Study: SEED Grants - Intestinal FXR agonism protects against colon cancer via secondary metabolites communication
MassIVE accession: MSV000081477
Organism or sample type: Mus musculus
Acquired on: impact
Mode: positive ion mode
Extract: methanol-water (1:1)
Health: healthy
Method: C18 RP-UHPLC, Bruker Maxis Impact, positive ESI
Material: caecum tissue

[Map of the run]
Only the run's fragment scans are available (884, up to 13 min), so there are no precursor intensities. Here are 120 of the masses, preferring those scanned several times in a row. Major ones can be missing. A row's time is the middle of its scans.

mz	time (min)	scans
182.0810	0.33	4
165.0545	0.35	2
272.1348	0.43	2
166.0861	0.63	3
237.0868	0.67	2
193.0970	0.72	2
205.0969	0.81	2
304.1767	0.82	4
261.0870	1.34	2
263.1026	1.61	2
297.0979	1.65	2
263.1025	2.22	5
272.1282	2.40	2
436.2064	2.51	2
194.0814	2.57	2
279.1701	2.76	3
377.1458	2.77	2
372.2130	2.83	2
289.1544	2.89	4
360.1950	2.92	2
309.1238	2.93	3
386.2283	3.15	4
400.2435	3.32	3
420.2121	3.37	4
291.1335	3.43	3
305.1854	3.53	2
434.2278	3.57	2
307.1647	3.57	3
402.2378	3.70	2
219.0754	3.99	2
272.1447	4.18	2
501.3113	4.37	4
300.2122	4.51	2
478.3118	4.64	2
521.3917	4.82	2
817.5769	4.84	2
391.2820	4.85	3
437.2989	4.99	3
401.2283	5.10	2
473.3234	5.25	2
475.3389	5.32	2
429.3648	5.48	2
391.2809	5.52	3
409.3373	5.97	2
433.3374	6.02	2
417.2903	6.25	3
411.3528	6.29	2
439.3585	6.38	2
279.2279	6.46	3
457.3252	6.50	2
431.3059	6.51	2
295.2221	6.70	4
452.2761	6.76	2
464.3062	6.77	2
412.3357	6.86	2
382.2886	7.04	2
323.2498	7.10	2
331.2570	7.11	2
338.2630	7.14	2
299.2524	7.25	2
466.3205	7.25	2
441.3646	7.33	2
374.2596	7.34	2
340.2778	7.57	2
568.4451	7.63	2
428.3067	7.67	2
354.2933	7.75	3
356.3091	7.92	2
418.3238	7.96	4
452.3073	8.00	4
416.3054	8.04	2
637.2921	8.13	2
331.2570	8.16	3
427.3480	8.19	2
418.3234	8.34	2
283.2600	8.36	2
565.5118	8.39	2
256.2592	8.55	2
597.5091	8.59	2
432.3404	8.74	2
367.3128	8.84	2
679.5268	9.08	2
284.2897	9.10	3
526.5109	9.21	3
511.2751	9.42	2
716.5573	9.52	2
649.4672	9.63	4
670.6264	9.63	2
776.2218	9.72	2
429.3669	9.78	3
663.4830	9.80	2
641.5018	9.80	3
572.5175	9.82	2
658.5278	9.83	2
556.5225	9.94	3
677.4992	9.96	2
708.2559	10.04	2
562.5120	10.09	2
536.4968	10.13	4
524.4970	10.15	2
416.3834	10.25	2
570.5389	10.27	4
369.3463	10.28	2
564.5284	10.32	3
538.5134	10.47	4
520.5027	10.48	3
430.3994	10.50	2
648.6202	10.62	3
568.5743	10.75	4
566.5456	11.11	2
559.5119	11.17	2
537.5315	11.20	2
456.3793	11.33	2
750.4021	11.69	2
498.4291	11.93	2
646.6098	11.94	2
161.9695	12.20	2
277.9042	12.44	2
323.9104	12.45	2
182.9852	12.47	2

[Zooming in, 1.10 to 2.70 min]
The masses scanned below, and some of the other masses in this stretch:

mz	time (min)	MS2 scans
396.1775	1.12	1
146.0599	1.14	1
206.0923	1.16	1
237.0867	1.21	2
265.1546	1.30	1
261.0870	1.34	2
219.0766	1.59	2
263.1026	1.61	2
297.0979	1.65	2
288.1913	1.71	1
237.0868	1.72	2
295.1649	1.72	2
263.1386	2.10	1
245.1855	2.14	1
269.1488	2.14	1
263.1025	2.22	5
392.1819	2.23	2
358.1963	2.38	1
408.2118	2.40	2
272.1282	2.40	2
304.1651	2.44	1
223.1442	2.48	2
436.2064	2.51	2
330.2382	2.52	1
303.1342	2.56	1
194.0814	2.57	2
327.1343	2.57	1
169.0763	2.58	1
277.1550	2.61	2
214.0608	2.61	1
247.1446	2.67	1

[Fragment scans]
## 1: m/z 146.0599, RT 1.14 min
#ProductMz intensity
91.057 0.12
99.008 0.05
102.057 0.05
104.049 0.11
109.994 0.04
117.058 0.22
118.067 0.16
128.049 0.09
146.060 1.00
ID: Best ion formula, uncertain: C9H8NO+.
Annotated peaks: 104.049: C7H6N+; 117.058: C8H7N+•; 128.049: C9H6N+; 146.060: C9H8NO+ (precursor)

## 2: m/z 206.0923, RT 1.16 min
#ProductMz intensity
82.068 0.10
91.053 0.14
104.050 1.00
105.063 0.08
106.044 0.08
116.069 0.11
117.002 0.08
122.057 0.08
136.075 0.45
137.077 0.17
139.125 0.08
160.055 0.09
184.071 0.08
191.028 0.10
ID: Likely formula C10H11N3O2 ([M+H]+, ion C10H12N3O2+).
Annotated peaks: 91.053: C7H7+; 104.050: C7H6N+; 136.075: C8H10NO+

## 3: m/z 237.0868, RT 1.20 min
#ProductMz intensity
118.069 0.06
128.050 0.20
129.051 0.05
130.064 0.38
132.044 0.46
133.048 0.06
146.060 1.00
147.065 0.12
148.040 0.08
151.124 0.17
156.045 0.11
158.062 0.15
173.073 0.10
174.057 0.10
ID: Best ion formula, uncertain: C11H13N2O4+. This scan alone may not settle the call.
Annotated peaks: 130.064: C9H8N+; 132.044: C8H6NO+; 146.060: C9H8NO+; 148.040: C8H6NO2+; 156.045: C10H6NO+
Structure candidates for C11H12N2O4 [M+H]+, most likely first: 3-(3-hydroxy-2-oxo-2,3-dihydro-1H-indol-3-yl)-alanine, NC(CC1(O)C(=O)Nc2ccccc21)C(=O)O, p=0.15; Formylkynurenine, NC(CC(=O)c1ccccc1NC=O)C(=O)O, p=0.06; not listed, p=0.79

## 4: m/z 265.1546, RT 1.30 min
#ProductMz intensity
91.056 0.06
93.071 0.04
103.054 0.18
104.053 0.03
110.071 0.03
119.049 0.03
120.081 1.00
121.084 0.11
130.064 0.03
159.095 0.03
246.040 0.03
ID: Likely formula C14H20N2O3 ([M+H]+, ion C14H21N2O3+). This scan alone may not settle the call.
Annotated peaks: 103.054: C8H7+; 120.081: C8H10N+

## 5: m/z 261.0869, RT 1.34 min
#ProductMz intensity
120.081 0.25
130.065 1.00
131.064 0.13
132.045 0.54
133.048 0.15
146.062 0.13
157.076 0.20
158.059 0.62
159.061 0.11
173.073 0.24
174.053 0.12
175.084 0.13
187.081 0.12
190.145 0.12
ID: Best ion formula, uncertain: C13H13N2O4+.
Annotated peaks: 120.081: C8H10N+; 130.065: C9H8N+; 132.045: C8H6NO+; 157.076: C10H9N2+; 158.059: C10H8NO+

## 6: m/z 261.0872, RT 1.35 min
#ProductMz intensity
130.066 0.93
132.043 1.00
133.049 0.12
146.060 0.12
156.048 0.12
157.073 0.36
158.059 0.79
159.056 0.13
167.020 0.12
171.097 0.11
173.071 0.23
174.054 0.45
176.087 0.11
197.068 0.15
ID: Best ion formula, uncertain: C13H13N2O4+.
Annotated peaks: 130.066: C9H8N+; 132.043: C8H6NO+; 146.060: C9H8NO+; 158.059: C10H8NO+; 159.056: C9H7N2O+; 167.020: C7H5NO4+•; 173.071: C10H9N2O+; 174.054: C10H8NO2+; 197.068: C9H11NO4+•

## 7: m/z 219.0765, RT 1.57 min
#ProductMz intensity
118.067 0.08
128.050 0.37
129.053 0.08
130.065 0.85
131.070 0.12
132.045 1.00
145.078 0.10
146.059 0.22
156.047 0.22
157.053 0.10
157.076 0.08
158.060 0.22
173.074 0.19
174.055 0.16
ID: Likely formula C11H10N2O3 ([M+H]+, ion C11H11N2O3+).
Annotated peaks: 128.050: C9H6N+; 130.065: C9H8N+; 132.045: C8H6NO+; 157.076: C10H9N2+; 158.060: C10H8NO+; 174.055: C10H8NO2+

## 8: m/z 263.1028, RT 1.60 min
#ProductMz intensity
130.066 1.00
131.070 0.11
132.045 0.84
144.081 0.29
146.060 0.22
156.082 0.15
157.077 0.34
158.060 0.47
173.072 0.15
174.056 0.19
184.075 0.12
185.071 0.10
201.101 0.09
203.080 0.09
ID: Best ion formula, uncertain: C13H15N2O4+. This scan alone may not settle the call.
Annotated peaks: 130.066: C9H8N+; 132.045: C8H6NO+; 144.081: C10H10N+; 146.060: C9H8NO+; 158.060: C10H8NO+; 173.072: C10H9N2O+; 174.056: C10H8NO2+; 184.075: C12H10NO+; 185.071: C11H9N2O+; 201.101: C12H13N2O+; 203.080: C11H11N2O2+
Structure candidates for C13H14N2O4 [M+H]+, most likely first: CC(=O)N1C(C(=O)O)CC2(O)c3ccccc3NC12, p=0.21; not listed, p=0.79

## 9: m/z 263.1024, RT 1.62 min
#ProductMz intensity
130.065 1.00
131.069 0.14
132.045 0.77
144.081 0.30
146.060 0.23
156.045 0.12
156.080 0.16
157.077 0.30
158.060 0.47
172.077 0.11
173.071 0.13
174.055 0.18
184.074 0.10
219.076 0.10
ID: Best ion formula, uncertain: C13H15N2O4+. This scan alone may not settle the call.
Annotated peaks: 130.065: C9H8N+; 132.045: C8H6NO+; 144.081: C10H10N+; 146.060: C9H8NO+; 156.045: C10H6NO+; 156.080: C11H10N+; 158.060: C10H8NO+; 173.071: C10H9N2O+; 174.055: C10H8NO2+; 219.076: C11H11N2O3+
Structure candidates for C13H14N2O4 [M+H]+, most likely first: CC(=O)N1C(C(=O)O)CC2(O)c3ccccc3NC12, p=0.21; not listed, p=0.79

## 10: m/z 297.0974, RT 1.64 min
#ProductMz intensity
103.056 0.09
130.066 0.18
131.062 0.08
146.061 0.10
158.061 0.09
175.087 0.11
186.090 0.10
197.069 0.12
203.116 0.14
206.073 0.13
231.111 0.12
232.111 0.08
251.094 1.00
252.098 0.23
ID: No confident formula. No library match.

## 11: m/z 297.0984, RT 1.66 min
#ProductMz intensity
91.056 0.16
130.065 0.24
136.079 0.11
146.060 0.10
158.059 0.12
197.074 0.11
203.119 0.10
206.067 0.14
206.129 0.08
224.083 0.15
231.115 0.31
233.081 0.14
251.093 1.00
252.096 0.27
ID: Mass differences fit CH2O2 to 251.093, CH2O2 + H2O to 233.081. Fragments with one fitting formula: 130.065 C9H8N+. Possible markers: 130.065 (indole methylene). No confident formula. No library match.

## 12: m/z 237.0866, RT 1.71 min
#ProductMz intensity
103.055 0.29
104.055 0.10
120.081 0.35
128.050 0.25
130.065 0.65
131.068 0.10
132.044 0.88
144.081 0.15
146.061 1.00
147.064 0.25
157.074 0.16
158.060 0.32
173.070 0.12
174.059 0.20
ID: Likely formula C11H12N2O4 ([M+H]+, ion C11H13N2O4+). This scan alone may not settle the call.
Annotated peaks: 120.081: C8H10N+; 128.050: C9H6N+; 130.065: C9H8N+; 132.044: C8H6NO+; 144.081: C10H10N+; 158.060: C10H8NO+; 173.070: C10H9N2O+
Structure candidates for C11H12N2O4 [M+H]+, most likely first: 3-(3-hydroxy-2-oxo-2,3-dihydro-1H-indol-3-yl)-alanine, NC(CC1(O)C(=O)Nc2ccccc21)C(=O)O, p=0.17; 1-hydroperoxy-tryptophan, NC(Cc1cn(OO)c2ccccc12)C(=O)O, p=0.03; not listed, p=0.80

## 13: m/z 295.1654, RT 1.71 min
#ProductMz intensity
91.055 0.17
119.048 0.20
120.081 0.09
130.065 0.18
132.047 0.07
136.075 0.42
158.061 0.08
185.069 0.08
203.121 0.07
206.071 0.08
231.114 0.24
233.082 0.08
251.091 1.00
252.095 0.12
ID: Best ion formula, uncertain: C15H23N2O4+.

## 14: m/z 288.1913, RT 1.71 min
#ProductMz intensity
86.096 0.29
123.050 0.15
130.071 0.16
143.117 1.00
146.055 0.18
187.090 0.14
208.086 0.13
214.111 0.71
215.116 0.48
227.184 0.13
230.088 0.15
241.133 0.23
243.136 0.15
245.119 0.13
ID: Fragments with one fitting formula: 86.096 C5H12N+. Possible markers: 86.096 (leucine or isoleucine immonium). No confident formula. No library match.

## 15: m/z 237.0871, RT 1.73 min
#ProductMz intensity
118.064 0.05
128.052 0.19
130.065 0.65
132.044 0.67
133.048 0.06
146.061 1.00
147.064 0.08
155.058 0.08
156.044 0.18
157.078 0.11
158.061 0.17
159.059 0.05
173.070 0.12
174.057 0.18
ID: Likely formula C11H12N2O4 ([M+H]+, ion C11H13N2O4+).
Annotated peaks: 118.064: C8H8N+; 130.065: C9H8N+; 132.044: C8H6NO+; 146.061: C9H8NO+; 156.044: C10H6NO+; 173.070: C10H9N2O+
Structure candidates for C11H12N2O4 [M+H]+, most likely first: 3-(3-hydroxy-2-oxo-2,3-dihydro-1H-indol-3-yl)-alanine, NC(CC1(O)C(=O)Nc2ccccc21)C(=O)O, p=0.31; O=C(O)C1CC2c3ccccc3N(O)C2(O)N1, p=0.11; 2-amino-3-(3,4-dihydroxyindol-3-yl)propanoic acid, NC(CC1(O)C=Nc2cccc(O)c21)C(=O)O, p=0.04; not listed, p=0.54

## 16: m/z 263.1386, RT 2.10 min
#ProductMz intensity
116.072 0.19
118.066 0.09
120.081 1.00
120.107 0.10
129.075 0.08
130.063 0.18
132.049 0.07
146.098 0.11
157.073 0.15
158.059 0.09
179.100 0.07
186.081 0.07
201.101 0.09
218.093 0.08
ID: Likely formula C14H18N2O3 ([M+H]+, ion C14H19N2O3+).
Annotated peaks: 118.066: C8H8N+; 120.081: C8H10N+; 201.101: C12H13N2O+

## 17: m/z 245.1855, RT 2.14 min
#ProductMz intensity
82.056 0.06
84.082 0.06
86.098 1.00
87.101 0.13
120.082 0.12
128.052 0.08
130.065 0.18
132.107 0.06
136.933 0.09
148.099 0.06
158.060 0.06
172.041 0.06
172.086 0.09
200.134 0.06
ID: Likely formula C12H24N2O3 ([M+H]+, ion C12H25N2O3+). Much of the strong signal is not assigned to this ion.

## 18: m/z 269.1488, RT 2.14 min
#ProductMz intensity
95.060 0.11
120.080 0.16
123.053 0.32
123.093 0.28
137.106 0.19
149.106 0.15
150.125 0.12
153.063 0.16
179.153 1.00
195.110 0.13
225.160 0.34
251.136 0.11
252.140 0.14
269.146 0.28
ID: Best ion formula, uncertain: C13H21N2O4+.

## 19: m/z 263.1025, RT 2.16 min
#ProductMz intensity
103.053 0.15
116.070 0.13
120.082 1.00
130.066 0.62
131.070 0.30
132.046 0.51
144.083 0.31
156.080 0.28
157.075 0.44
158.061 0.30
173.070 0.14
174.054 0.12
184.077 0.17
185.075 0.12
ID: Fragments with one fitting formula: 157.075 C10H9N2+, 156.080 C11H10N+, 130.066 C9H8N+, 116.070 C5H10NO2+. Possible markers: 130.066 (indole methylene). No confident formula. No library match.

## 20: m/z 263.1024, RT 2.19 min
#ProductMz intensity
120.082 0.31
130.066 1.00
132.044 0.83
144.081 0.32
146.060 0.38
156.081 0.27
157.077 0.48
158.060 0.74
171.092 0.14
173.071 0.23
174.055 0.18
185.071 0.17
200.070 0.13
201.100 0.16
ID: Fragments with one fitting formula: 156.081 C11H10N+. No confident formula. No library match.

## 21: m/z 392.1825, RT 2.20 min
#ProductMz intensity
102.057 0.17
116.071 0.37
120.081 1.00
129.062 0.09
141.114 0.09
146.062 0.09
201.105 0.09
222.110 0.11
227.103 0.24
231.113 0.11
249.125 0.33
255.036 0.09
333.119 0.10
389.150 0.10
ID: Fragments with one fitting formula: 120.081 C8H10N+, 116.071 C5H10NO2+. Possible markers: 120.081 (phenylalanine immonium). No confident formula. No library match.

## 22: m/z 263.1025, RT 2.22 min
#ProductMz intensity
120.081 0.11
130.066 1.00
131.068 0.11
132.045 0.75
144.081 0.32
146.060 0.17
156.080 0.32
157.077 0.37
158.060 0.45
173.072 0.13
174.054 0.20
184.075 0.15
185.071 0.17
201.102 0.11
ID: Candidate ion formulas, none certain: C13H15N2O4+ 0.67. If right, neutral C13H14N2O4, [M+H]+. Assuming C13H15N2O4+: fragment formulas: 201.102 C12H13N2O+, 185.071 C11H9N2O+, 184.075 C12H10NO+, 174.054 C10H8NO2+, 158.060 C10H8NO+, 157.077 C10H9N2+, 156.080 C11H10N+, 146.060 C9H8NO+, 144.081 C10H10N+, 132.045 C8H6NO+, 130.066 C9H8N+, 120.081 C8H10N+. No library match.

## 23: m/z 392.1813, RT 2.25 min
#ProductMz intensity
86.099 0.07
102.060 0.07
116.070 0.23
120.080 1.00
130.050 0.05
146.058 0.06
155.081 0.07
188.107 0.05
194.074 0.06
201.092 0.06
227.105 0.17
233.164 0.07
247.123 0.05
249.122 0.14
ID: Fragments with one fitting formula: 120.080 C8H10N+, 116.070 C5H10NO2+. Possible markers: 120.080 (phenylalanine immonium). No confident formula. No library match.

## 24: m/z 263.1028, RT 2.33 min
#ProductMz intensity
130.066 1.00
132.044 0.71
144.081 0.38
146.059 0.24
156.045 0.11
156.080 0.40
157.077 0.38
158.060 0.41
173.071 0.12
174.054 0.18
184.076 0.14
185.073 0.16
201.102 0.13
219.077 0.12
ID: Candidate ion formulas, none certain: C13H15N2O4+ 0.89. If right, neutral C13H14N2O4, [M+H]+. Assuming C13H15N2O4+: assigned product ions: 219.077 C11H11N2O3+, 201.102 C12H13N2O+, 184.076 C12H10NO+, 174.054 C10H8NO2+, 173.071 C10H9N2O+, 158.060 C10H8NO+, 156.080 C11H10N+, 156.045 C10H6NO+, 146.059 C9H8NO+, 144.081 C10H10N+, 132.044 C8H6NO+, 130.066 C9H8N+. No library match.

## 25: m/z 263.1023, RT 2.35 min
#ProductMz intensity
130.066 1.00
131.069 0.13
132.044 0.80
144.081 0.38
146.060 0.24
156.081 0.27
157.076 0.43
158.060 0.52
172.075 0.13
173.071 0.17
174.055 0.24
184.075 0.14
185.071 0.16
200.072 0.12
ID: Candidate ion formulas, none certain: C13H15N2O4+ 0.66. If right, neutral C13H14N2O4, [M+H]+. Assuming C13H15N2O4+: peaks explained: 185.071 C11H9N2O+, 184.075 C12H10NO+, 174.055 C10H8NO2+, 173.071 C10H9N2O+, 172.075 C11H10NO+, 158.060 C10H8NO+, 157.076 C10H9N2+, 156.081 C11H10N+, 146.060 C9H8NO+, 144.081 C10H10N+, 132.044 C8H6NO+, 130.066 C9H8N+. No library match.

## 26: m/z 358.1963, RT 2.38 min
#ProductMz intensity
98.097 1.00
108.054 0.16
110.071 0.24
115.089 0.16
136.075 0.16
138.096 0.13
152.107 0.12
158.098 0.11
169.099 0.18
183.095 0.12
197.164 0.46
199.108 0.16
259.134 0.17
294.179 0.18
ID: Best ion formula, uncertain: C16H28N3O6+. The call may need more than this one scan.
Annotated peaks: 98.097: C6H12N+; 110.071: C5H8N3+; 136.075: C8H10NO+; 152.107: C9H14NO+; 197.164: C11H21N2O+; 199.108: C9H15N2O3+; 294.179: C15H24N3O3+

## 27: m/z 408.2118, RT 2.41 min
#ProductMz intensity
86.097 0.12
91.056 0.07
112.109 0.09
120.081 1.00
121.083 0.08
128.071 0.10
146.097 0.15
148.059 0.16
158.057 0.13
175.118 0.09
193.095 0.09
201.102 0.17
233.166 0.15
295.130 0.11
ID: Best ion formula, uncertain: C20H30N3O6+. This scan alone may not settle the call.
Annotated peaks: 86.097: C5H12N+; 120.081: C8H10N+; 128.071: C6H10NO2+; 146.097: C10H12N+; 201.102: C12H13N2O+; 233.166: C14H21N2O+; 295.130: C17H17N3O2+•
Structure candidates for C20H29N3O6 [M+H]+, most likely first: Phe-Leu-Glu, CC(C)CC(NC(=O)C(N)Cc1ccccc1)C(=O)NC(CCC(=O)O)C(=O)O, p=0.08; Phe-Glu-Ile, CCC(C)C(NC(=O)C(CCC(=O)O)NC(=O)C(N)Cc1ccccc1)C(=O)O, p=0.07; Phe-Ile-Glu, CCC(C)C(NC(=O)C(N)Cc1ccccc1)C(=O)NC(CCC(=O)O)C(=O)O, p=0.07; Phe-Glu-Leu, CC(C)CC(NC(=O)C(CCC(=O)O)NC(=O)C(N)Cc1ccccc1)C(=O)O, p=0.05; Leu-Phe-Glu, CC(C)CC(N)C(=O)NC(Cc1ccccc1)C(=O)NC(CCC(=O)O)C(=O)O, p=0.05; not listed, p=0.68

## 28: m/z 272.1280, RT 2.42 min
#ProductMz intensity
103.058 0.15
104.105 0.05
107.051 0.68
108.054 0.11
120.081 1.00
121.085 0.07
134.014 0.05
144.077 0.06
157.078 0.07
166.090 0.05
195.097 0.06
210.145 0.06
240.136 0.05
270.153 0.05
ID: Likely formula C16H17NO3 ([M+H]+, ion C16H18NO3+).
Annotated peaks: 120.081: C8H10N+

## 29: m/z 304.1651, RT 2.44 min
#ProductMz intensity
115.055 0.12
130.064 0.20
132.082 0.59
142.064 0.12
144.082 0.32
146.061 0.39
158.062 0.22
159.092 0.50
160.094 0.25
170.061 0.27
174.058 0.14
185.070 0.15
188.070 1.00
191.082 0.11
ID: [M+H]+ of C16H21N3O3; a weak lead is tryptophylvaline, CC(C)C(NC(=O)C(N)Cc1c[nH]c2ccccc12)C(=O)O or something close to it. This scan alone may not settle the call.
Annotated peaks: 115.055: C9H7+; 132.082: C9H10N+; 142.064: C10H8N+; 159.092: C10H11N2+; 185.070: C11H9N2O+; 188.070: C11H10NO2+

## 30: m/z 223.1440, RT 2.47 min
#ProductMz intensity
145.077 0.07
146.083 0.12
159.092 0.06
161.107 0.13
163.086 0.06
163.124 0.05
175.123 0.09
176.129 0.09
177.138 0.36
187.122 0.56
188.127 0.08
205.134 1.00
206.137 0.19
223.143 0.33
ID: Composition C12H19N2O2+; not identified further.
Annotated peaks: 146.083: C9H10N2+•; 159.092: C10H11N2+; 161.107: C10H13N2+; 163.086: C9H11N2O+; 175.123: C11H15N2+; 177.138: C11H17N2+; 187.122: C12H15N2+; 205.134: C12H17N2O+; 223.143: C12H19N2O2+ (precursor)

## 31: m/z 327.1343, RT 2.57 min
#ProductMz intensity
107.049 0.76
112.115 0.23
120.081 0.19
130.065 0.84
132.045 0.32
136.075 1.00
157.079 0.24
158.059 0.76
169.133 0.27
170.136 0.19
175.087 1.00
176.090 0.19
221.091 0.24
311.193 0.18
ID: Best ion formula, uncertain: C18H19N2O4+.
Annotated peaks: 107.049: C7H7O+; 120.081: C8H10N+; 130.065: C9H8N+; 132.045: C8H6NO+; 136.075: C8H10NO+; 175.087: C10H11N2O+; 221.091: C11H13N2O3+
Structure candidates for C18H18N2O4 [M+H]+, most likely first: O=C1NC(Cc2ccc(O)cc2)C(=O)NC1Cc1ccc(O)cc1, p=0.47; O=C(Cc1ccccc1O)NCCC1(O)C(=O)Nc2ccccc21, p=0.03; not listed, p=0.50

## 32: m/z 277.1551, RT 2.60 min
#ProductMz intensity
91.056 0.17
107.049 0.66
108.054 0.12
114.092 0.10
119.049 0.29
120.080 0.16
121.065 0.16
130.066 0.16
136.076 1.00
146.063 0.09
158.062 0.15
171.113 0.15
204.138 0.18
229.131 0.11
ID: Formula C15H20N2O3, ion [M+H]+. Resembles Cyclo(Tyr-Leu) (CC(C)CC1NC(=O)C(Cc2ccc(O)cc2)NC1=O) but not peak for peak; possibly an isomer.
Annotated peaks: 107.049: C7H7O+; 119.049: C8H7O+; 121.065: C8H9O+; 136.076: C8H10NO+; 171.113: C8H15N2O2+; 204.138: C13H18NO+

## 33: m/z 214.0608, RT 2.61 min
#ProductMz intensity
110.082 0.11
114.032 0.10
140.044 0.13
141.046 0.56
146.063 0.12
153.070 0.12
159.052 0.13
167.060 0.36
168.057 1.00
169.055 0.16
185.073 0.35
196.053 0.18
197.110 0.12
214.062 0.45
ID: No confident formula. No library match.

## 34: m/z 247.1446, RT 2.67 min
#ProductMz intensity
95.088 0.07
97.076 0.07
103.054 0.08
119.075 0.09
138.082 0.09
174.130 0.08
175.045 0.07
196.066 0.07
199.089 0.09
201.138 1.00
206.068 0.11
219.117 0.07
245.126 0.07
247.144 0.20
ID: Fragments with one fitting formula: 103.054 C8H7+, 97.076 C5H9N2+. Candidate ion formulas, none certain: C14H19N2O2+ 0.13. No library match.

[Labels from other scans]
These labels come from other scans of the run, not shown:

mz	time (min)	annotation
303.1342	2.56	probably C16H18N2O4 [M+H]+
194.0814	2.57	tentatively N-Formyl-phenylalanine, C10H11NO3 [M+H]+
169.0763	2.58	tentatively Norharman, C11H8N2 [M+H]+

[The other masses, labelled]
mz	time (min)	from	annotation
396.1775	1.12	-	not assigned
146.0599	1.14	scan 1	tentatively C9H8NO+
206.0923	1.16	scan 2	probably C10H11N3O2 [M+H]+
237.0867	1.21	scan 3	tentatively C11H13N2O4+
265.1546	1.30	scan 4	probably C14H20N2O3 [M+H]+
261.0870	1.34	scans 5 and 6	tentatively C13H13N2O4+
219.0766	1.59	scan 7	probably C11H10N2O3 [M+H]+
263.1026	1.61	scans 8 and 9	tentatively C13H15N2O4+
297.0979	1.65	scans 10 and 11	not assigned
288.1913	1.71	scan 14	not assigned
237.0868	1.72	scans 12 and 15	probably C11H12N2O4 [M+H]+
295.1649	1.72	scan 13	tentatively C15H23N2O4+
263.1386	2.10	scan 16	probably C14H18N2O3 [M+H]+
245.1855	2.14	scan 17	probably C12H24N2O3 [M+H]+ (the spectrum may be mixed)
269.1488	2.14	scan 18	tentatively C13H21N2O4+
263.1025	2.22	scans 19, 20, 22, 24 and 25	not assigned
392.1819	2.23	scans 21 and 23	not assigned
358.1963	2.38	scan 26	tentatively C16H28N3O6+
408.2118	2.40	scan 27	tentatively C20H30N3O6+
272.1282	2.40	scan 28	probably C16H17NO3 [M+H]+
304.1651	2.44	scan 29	tentatively tryptophylvaline or an isomer, C16H21N3O3 [M+H]+
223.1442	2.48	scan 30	C12H19N2O2+
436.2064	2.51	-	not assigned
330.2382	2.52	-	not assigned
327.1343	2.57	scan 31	tentatively C18H19N2O4+
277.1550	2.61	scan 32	tentatively Cyclo(Tyr-Leu) or an isomer, C15H20N2O3 [M+H]+
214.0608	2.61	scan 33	not assigned
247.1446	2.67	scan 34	not assigned